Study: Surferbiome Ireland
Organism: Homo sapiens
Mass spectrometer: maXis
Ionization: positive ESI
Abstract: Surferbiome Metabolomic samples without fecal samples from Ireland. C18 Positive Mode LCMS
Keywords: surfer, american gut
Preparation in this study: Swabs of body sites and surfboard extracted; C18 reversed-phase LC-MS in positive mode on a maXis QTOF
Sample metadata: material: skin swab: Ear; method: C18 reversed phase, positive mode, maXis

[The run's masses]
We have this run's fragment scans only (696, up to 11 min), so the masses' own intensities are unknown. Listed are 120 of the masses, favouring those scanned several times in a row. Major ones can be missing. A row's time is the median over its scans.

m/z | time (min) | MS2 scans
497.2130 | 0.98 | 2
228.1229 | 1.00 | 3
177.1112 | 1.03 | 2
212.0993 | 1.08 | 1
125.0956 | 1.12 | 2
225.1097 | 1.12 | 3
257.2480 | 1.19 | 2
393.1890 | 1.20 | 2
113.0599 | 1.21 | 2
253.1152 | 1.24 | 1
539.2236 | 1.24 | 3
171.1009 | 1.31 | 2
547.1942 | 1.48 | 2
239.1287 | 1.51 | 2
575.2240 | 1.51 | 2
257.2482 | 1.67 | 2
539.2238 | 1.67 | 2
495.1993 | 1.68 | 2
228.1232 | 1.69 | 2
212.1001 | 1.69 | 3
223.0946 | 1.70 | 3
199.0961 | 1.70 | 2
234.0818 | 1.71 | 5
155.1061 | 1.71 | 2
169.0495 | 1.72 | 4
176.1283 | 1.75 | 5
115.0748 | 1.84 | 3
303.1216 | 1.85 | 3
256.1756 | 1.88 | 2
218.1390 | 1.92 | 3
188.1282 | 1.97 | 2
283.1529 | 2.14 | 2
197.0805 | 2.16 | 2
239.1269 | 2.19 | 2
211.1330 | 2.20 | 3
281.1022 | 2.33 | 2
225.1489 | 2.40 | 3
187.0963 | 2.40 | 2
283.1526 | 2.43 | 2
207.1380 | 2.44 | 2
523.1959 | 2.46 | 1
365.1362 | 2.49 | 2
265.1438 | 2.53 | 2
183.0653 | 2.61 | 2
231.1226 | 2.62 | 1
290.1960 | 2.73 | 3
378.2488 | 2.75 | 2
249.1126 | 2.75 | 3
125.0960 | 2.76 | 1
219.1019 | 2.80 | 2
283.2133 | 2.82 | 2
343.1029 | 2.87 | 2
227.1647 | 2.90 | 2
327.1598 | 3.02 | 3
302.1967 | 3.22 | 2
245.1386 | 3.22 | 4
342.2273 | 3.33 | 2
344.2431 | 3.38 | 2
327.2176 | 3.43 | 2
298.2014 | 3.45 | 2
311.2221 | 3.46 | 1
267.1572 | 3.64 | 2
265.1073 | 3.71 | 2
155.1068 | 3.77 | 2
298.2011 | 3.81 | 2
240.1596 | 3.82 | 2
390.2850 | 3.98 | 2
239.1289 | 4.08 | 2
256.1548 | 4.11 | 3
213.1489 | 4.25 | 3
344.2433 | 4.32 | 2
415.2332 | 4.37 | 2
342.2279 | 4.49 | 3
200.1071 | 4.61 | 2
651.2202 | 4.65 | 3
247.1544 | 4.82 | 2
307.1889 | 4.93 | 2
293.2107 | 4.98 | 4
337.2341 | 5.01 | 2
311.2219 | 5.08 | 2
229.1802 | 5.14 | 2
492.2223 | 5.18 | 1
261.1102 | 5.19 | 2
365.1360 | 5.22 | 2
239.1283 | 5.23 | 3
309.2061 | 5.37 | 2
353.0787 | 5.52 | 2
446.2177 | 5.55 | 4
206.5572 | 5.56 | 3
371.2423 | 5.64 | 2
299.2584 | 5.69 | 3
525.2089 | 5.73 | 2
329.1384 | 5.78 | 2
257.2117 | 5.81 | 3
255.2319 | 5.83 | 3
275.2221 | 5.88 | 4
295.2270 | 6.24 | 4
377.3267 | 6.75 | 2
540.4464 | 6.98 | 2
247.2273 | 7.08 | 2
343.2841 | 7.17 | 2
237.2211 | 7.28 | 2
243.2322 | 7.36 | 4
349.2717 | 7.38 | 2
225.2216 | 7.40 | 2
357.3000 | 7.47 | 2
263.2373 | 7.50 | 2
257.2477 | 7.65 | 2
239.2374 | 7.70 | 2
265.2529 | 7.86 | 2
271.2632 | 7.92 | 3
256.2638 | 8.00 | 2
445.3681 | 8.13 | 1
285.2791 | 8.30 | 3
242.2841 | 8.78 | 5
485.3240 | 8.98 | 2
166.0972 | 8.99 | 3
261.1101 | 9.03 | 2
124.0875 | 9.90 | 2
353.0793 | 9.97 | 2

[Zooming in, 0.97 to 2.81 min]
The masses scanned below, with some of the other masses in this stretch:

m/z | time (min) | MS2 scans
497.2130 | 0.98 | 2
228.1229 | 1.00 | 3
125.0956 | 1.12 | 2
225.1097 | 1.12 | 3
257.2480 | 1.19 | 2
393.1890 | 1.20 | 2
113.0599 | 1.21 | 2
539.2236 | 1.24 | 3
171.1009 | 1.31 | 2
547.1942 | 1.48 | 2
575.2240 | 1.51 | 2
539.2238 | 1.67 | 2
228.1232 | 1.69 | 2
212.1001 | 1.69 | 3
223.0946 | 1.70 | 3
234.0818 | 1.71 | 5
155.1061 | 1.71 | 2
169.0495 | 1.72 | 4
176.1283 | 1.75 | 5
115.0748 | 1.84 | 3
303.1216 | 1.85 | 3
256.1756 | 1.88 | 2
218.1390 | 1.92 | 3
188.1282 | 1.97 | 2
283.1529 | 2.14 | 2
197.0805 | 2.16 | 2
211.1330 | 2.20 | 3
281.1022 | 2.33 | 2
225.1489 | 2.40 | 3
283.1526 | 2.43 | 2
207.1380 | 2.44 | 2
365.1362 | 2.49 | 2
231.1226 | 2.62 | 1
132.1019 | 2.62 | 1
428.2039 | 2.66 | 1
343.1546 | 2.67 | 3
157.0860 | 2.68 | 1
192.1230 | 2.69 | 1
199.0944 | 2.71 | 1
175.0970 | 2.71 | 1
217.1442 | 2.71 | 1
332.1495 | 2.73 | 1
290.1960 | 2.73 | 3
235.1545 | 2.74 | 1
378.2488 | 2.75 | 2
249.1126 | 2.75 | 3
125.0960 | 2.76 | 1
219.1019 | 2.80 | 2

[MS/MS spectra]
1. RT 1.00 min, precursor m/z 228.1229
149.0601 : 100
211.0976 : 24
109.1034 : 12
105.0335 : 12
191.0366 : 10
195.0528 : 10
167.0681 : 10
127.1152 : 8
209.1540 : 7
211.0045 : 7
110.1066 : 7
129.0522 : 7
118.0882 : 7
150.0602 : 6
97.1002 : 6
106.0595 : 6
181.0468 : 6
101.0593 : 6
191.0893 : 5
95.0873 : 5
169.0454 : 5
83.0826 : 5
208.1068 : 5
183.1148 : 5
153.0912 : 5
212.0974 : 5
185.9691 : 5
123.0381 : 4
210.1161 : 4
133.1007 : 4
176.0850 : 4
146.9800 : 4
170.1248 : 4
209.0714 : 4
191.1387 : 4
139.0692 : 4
Ion formula C11H18NO4+; adduct and structure open. Estimated probability 0.97.

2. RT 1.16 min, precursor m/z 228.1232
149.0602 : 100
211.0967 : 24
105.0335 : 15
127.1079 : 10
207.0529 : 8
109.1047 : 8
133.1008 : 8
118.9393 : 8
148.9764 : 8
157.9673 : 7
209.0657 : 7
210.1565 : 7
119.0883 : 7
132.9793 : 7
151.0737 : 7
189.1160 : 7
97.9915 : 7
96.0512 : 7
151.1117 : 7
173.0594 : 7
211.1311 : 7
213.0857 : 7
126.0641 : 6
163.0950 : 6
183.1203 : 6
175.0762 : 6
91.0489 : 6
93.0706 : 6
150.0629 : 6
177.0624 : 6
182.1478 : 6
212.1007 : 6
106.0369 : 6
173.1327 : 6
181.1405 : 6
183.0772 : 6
Ion formula C11H18NO4+; adduct and structure open. Estimated probability 0.98.
Chance of each structure for C11H14O4 [M+NH4]+: 2-(2-Hydroxyethoxy)ethyl benzoate, O=C(OCCOCCO)c1ccccc1 0.20 | 3-(1,4-dioxaspiro[4.5]dec-7-en-7-yl)prop-2-enoic acid, O=C(O)C=CC1=CCCC2(C1)OCCO2 0.03 | something else 0.77

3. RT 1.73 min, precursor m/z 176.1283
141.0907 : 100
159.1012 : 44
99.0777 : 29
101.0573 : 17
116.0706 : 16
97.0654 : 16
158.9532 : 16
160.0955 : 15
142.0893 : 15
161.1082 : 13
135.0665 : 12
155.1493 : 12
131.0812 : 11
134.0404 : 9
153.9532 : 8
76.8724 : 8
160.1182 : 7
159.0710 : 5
Peaks explained: 159.1012 C8H15O3+, 141.0907 C8H13O2+, 116.0706 C5H10NO2+. Ion formula C8H18NO3+; adduct and structure open. Estimated probability 0.98.

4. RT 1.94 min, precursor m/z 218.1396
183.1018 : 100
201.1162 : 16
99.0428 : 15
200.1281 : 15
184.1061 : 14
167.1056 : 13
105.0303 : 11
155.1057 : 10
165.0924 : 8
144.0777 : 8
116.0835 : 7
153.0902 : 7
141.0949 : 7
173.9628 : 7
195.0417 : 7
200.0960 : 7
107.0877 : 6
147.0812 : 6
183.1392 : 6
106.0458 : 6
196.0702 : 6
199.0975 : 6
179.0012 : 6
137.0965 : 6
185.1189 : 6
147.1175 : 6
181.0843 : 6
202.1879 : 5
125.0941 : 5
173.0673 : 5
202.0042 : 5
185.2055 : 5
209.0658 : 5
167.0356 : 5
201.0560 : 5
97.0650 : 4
Peaks explained: 200.1281 C10H18NO3+, 183.1018 C10H15O3+. Ion formula C10H20NO4+; adduct and structure open. Estimated probability 0.99.

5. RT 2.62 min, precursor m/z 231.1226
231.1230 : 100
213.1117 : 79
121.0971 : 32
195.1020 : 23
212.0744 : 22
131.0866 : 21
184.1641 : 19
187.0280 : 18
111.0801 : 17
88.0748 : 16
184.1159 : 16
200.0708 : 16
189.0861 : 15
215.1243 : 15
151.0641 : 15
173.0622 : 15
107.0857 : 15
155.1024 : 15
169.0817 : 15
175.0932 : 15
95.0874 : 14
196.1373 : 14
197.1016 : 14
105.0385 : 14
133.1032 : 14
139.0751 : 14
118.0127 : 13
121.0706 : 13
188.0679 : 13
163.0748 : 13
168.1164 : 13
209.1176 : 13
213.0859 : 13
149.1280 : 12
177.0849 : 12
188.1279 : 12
Mass differences fit H2O to 213.1117, 2 H2O to 195.1020. Peaks explained: 213.1117 C11H17O4+, 195.1020 C11H15O3+. Ion formula probably C11H19O5+. Some main peaks are unassigned, so the spectrum may be mixed.

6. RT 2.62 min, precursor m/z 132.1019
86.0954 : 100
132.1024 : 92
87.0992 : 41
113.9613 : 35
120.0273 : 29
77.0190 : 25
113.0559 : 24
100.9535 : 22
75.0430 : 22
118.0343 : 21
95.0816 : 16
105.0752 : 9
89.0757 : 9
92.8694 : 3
Mass differences fit CH2O2 to 86.0954. Likely formula C6H13NO2 ([M+H]+, ion C6H14NO2+).

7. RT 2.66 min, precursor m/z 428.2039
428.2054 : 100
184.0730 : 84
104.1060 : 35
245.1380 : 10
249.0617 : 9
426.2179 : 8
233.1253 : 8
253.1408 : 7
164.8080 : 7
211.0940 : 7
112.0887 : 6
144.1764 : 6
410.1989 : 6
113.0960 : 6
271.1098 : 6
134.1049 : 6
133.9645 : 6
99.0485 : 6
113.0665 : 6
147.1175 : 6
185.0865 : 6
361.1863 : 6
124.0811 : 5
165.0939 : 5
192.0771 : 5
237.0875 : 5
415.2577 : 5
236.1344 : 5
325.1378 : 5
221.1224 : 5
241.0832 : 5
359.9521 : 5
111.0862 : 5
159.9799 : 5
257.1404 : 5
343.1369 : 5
Tentatively the lipid LPC 9:1;O2 (C17H34NO9P, [M+H]+). A better scan would help confirm this. Estimated probability 0.70.

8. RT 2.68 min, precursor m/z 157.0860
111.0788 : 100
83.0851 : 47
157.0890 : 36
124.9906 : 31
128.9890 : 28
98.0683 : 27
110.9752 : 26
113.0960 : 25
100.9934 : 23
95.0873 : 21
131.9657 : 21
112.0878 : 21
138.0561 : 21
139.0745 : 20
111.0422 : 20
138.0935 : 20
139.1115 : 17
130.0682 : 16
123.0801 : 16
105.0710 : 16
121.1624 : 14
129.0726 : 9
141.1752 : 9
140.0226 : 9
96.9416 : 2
Mass differences fit H2O to 139.0745, CO2 to 113.0960, C2H2O3 to 83.0851. Ion formula C8H13O3+; adduct and structure open.

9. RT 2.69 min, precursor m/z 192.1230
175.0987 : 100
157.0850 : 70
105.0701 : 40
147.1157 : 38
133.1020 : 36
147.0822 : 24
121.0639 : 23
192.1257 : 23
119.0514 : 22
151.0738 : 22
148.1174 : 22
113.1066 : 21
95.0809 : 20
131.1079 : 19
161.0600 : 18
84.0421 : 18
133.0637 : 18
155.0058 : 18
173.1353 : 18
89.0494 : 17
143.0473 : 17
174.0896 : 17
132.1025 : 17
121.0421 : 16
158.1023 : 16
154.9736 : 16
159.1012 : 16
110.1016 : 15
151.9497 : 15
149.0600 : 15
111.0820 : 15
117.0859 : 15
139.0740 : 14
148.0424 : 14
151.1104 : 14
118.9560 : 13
Mass differences fit H2O + NH3 to 157.0850, C2H4O2 to 132.1025. Ion formula probably C8H18NO4+. Some main peaks are unassigned, so the spectrum may be mixed.

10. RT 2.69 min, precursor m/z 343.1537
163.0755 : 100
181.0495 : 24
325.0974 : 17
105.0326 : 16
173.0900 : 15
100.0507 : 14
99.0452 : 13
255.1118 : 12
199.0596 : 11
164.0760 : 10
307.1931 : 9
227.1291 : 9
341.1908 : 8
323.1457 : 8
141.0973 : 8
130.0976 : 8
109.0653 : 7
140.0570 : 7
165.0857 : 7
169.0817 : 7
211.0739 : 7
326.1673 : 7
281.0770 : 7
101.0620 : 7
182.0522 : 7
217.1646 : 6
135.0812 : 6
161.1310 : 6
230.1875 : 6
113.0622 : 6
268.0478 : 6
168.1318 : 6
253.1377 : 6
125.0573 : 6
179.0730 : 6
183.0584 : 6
Fragment formulas: 181.0495 C9H9O4+, 163.0755 C10H11O2+, 105.0326 C7H5O+. Tentatively Di(propylene glycol) dibenzoate, CC(COCC(C)OC(=O)c1ccccc1)OC(=O)c1ccccc1 or a related isomer (C20H22O5, [M+H]+). Estimated probability 0.57.
Chance of each structure for C20H22O5 [M+H]+: Di(propylene glycol) dibenzoate, CC(COCC(C)OC(=O)c1ccccc1)OC(=O)c1ccccc1 0.43 | 2-(2-benzoyloxypropoxy)propyl benzoate, CC(COC(=O)c1ccccc1)OCC(C)OC(=O)c1ccccc1 0.03 | something else 0.54

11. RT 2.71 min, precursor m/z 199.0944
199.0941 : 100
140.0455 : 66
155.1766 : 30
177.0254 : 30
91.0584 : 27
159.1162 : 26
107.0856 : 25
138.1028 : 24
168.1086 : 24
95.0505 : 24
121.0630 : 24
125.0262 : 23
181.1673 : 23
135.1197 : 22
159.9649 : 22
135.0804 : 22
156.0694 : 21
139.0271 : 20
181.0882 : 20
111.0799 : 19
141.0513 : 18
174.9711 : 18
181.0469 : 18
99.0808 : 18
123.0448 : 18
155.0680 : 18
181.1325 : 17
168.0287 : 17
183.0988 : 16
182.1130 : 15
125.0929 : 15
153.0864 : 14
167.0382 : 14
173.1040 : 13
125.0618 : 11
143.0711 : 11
Mass differences fit C2H2O3 to 125.0929. Ion formula probably C8H16NaO4+. A better scan would help confirm this.

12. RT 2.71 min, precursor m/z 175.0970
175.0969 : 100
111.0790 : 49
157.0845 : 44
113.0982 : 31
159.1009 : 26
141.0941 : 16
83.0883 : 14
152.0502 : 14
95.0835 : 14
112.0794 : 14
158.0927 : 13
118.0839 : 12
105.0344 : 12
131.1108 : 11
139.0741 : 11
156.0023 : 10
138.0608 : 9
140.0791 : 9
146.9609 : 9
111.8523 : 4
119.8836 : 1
Ion formula C8H15O4+; adduct and structure open. A better scan would help confirm this.

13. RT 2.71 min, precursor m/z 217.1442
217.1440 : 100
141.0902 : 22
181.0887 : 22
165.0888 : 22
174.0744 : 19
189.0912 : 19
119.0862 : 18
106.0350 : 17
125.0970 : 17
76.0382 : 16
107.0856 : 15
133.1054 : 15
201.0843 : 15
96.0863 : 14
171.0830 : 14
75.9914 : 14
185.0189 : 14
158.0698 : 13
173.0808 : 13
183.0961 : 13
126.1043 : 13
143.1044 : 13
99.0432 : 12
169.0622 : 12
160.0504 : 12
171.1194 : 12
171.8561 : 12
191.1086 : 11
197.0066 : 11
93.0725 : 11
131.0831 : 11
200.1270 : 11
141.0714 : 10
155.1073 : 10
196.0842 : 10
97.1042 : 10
Ion formula probably C11H21O4+. Some main peaks are unassigned, so the spectrum may be mixed.

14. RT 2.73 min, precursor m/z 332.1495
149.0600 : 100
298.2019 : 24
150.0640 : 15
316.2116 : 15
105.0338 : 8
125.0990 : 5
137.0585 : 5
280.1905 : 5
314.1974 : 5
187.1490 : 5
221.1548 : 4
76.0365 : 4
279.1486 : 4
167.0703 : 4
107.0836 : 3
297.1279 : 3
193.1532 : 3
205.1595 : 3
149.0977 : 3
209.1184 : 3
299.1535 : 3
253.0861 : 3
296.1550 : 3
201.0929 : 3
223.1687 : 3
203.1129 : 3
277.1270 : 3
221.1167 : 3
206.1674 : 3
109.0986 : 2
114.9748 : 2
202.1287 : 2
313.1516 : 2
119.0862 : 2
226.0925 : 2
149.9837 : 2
Fragment formulas: 187.1490 C14H19+, 149.0600 C9H9O2+, 105.0338 C7H5O+. Ion formula probably C18H22NO5+. Estimated probability 0.81.

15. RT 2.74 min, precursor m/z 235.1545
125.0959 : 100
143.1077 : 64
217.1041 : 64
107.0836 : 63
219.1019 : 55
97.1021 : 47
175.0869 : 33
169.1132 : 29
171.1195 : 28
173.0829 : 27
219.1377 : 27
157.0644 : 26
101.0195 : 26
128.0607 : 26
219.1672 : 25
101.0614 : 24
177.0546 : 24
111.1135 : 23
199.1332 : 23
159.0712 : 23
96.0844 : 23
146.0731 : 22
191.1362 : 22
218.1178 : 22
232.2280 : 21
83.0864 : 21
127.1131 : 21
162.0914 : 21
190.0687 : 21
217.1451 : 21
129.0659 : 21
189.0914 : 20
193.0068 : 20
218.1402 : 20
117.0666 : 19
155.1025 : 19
Mass differences fit 2 H2O to 199.1332. Assigned ions: 199.1332 C11H19O3+, 143.1077 C8H15O2+, 125.0959 C8H13O+, 97.1021 C7H13+, 83.0864 C6H11+. Ion formula probably C11H23O5+. Some main peaks are unassigned, so the spectrum may be mixed.

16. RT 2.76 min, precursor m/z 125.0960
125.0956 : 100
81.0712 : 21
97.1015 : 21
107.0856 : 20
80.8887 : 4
Mass differences fit H2O to 107.0856, CO to 97.1015. Likely formula C8H12O ([M+H]+, ion C8H13O+). Estimated probability 0.89.
Chance of each structure for C8H12O [M+H]+: 2E,7-Octadienal, C=CCCCC=CC=O 0.06 | 2-methylcyclohept-2-en-1-one, CC1=CCCCCC1=O 0.06 | 2,5-dimethylcyclohex-2-en-1-one, CC1=CCC(C)CC1=O 0.04 | something else 0.84

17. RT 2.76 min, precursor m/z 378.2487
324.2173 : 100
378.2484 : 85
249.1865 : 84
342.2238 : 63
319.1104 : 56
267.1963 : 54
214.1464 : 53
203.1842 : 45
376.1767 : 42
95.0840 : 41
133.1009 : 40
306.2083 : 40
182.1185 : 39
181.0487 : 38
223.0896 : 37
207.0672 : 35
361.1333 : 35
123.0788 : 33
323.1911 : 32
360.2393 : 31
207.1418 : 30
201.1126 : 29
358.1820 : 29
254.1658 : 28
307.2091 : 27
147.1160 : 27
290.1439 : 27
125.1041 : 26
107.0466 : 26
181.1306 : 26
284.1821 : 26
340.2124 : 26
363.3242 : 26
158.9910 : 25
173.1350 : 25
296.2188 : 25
Mass differences fit 3 H2O to 324.2173. Assigned product ions: 324.2173 C18H30NO4+, 267.1963 C16H27O3+, 249.1865 C16H25O2+. Ion formula probably C18H36NO7+.

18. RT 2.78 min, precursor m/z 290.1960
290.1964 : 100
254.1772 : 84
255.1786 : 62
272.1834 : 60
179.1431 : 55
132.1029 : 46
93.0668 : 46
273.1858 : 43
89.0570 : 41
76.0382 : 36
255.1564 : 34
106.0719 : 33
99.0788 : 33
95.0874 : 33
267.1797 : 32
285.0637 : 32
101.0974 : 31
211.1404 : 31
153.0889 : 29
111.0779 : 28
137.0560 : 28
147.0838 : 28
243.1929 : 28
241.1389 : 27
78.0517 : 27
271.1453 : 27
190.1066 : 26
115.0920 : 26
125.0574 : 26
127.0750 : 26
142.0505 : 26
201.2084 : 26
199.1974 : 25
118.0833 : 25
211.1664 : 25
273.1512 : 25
Ion formula probably C14H28NO5+. A better scan would help confirm this. Some main peaks are unassigned, so the spectrum may be mixed.

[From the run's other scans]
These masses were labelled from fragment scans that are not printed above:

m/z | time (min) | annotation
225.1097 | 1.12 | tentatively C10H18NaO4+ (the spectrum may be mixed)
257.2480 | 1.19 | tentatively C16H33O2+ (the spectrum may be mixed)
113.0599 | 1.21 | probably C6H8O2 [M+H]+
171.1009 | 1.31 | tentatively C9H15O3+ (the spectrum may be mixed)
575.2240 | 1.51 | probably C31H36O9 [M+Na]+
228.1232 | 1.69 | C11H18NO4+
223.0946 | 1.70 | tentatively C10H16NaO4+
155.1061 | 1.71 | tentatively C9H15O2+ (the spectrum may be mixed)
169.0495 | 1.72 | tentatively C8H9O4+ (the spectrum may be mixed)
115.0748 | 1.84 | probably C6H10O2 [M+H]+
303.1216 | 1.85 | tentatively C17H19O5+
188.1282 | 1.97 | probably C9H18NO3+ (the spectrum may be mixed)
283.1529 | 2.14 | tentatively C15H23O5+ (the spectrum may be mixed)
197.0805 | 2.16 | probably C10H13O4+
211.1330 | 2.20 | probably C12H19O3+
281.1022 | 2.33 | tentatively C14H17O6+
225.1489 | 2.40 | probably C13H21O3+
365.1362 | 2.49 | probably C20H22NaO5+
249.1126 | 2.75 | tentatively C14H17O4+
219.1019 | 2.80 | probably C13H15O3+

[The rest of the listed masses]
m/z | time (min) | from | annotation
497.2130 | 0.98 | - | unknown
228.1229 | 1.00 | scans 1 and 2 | C11H18NO4+
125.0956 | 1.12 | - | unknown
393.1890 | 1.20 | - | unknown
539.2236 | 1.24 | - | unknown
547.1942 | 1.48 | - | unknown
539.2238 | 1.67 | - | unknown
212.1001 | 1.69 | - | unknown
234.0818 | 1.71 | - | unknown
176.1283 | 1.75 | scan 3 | C8H18NO3+
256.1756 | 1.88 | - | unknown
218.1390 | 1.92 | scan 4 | C10H20NO4+
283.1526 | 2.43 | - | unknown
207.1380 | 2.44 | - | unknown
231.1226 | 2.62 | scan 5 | tentatively C11H19O5+ (the spectrum may be mixed)
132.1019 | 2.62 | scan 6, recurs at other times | probably C6H13NO2 [M+H]+ (perhaps background, or a peak's tail)
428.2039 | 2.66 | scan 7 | tentatively LPC 9:1;O2, C17H34NO9P [M+H]+
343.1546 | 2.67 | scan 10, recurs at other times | tentatively Di(propylene glycol) dibenzoate or an isomer, C20H22O5 [M+H]+, usually a lab contaminant (perhaps background, or a peak's tail)
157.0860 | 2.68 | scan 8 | probably C8H13O3+
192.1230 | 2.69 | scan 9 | tentatively C8H18NO4+ (the spectrum may be mixed)
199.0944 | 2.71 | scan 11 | tentatively C8H16NaO4+
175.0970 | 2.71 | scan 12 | probably C8H15O4+
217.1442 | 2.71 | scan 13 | tentatively C11H21O4+ (the spectrum may be mixed)
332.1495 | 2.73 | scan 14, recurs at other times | tentatively C18H22NO5+ (perhaps background, or a peak's tail)
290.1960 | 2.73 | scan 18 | tentatively C14H28NO5+ (the spectrum may be mixed)
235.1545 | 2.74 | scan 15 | tentatively C11H23O5+ (the spectrum may be mixed)
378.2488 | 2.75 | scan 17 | tentatively C18H36NO7+
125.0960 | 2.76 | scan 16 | probably C8H12O [M+H]+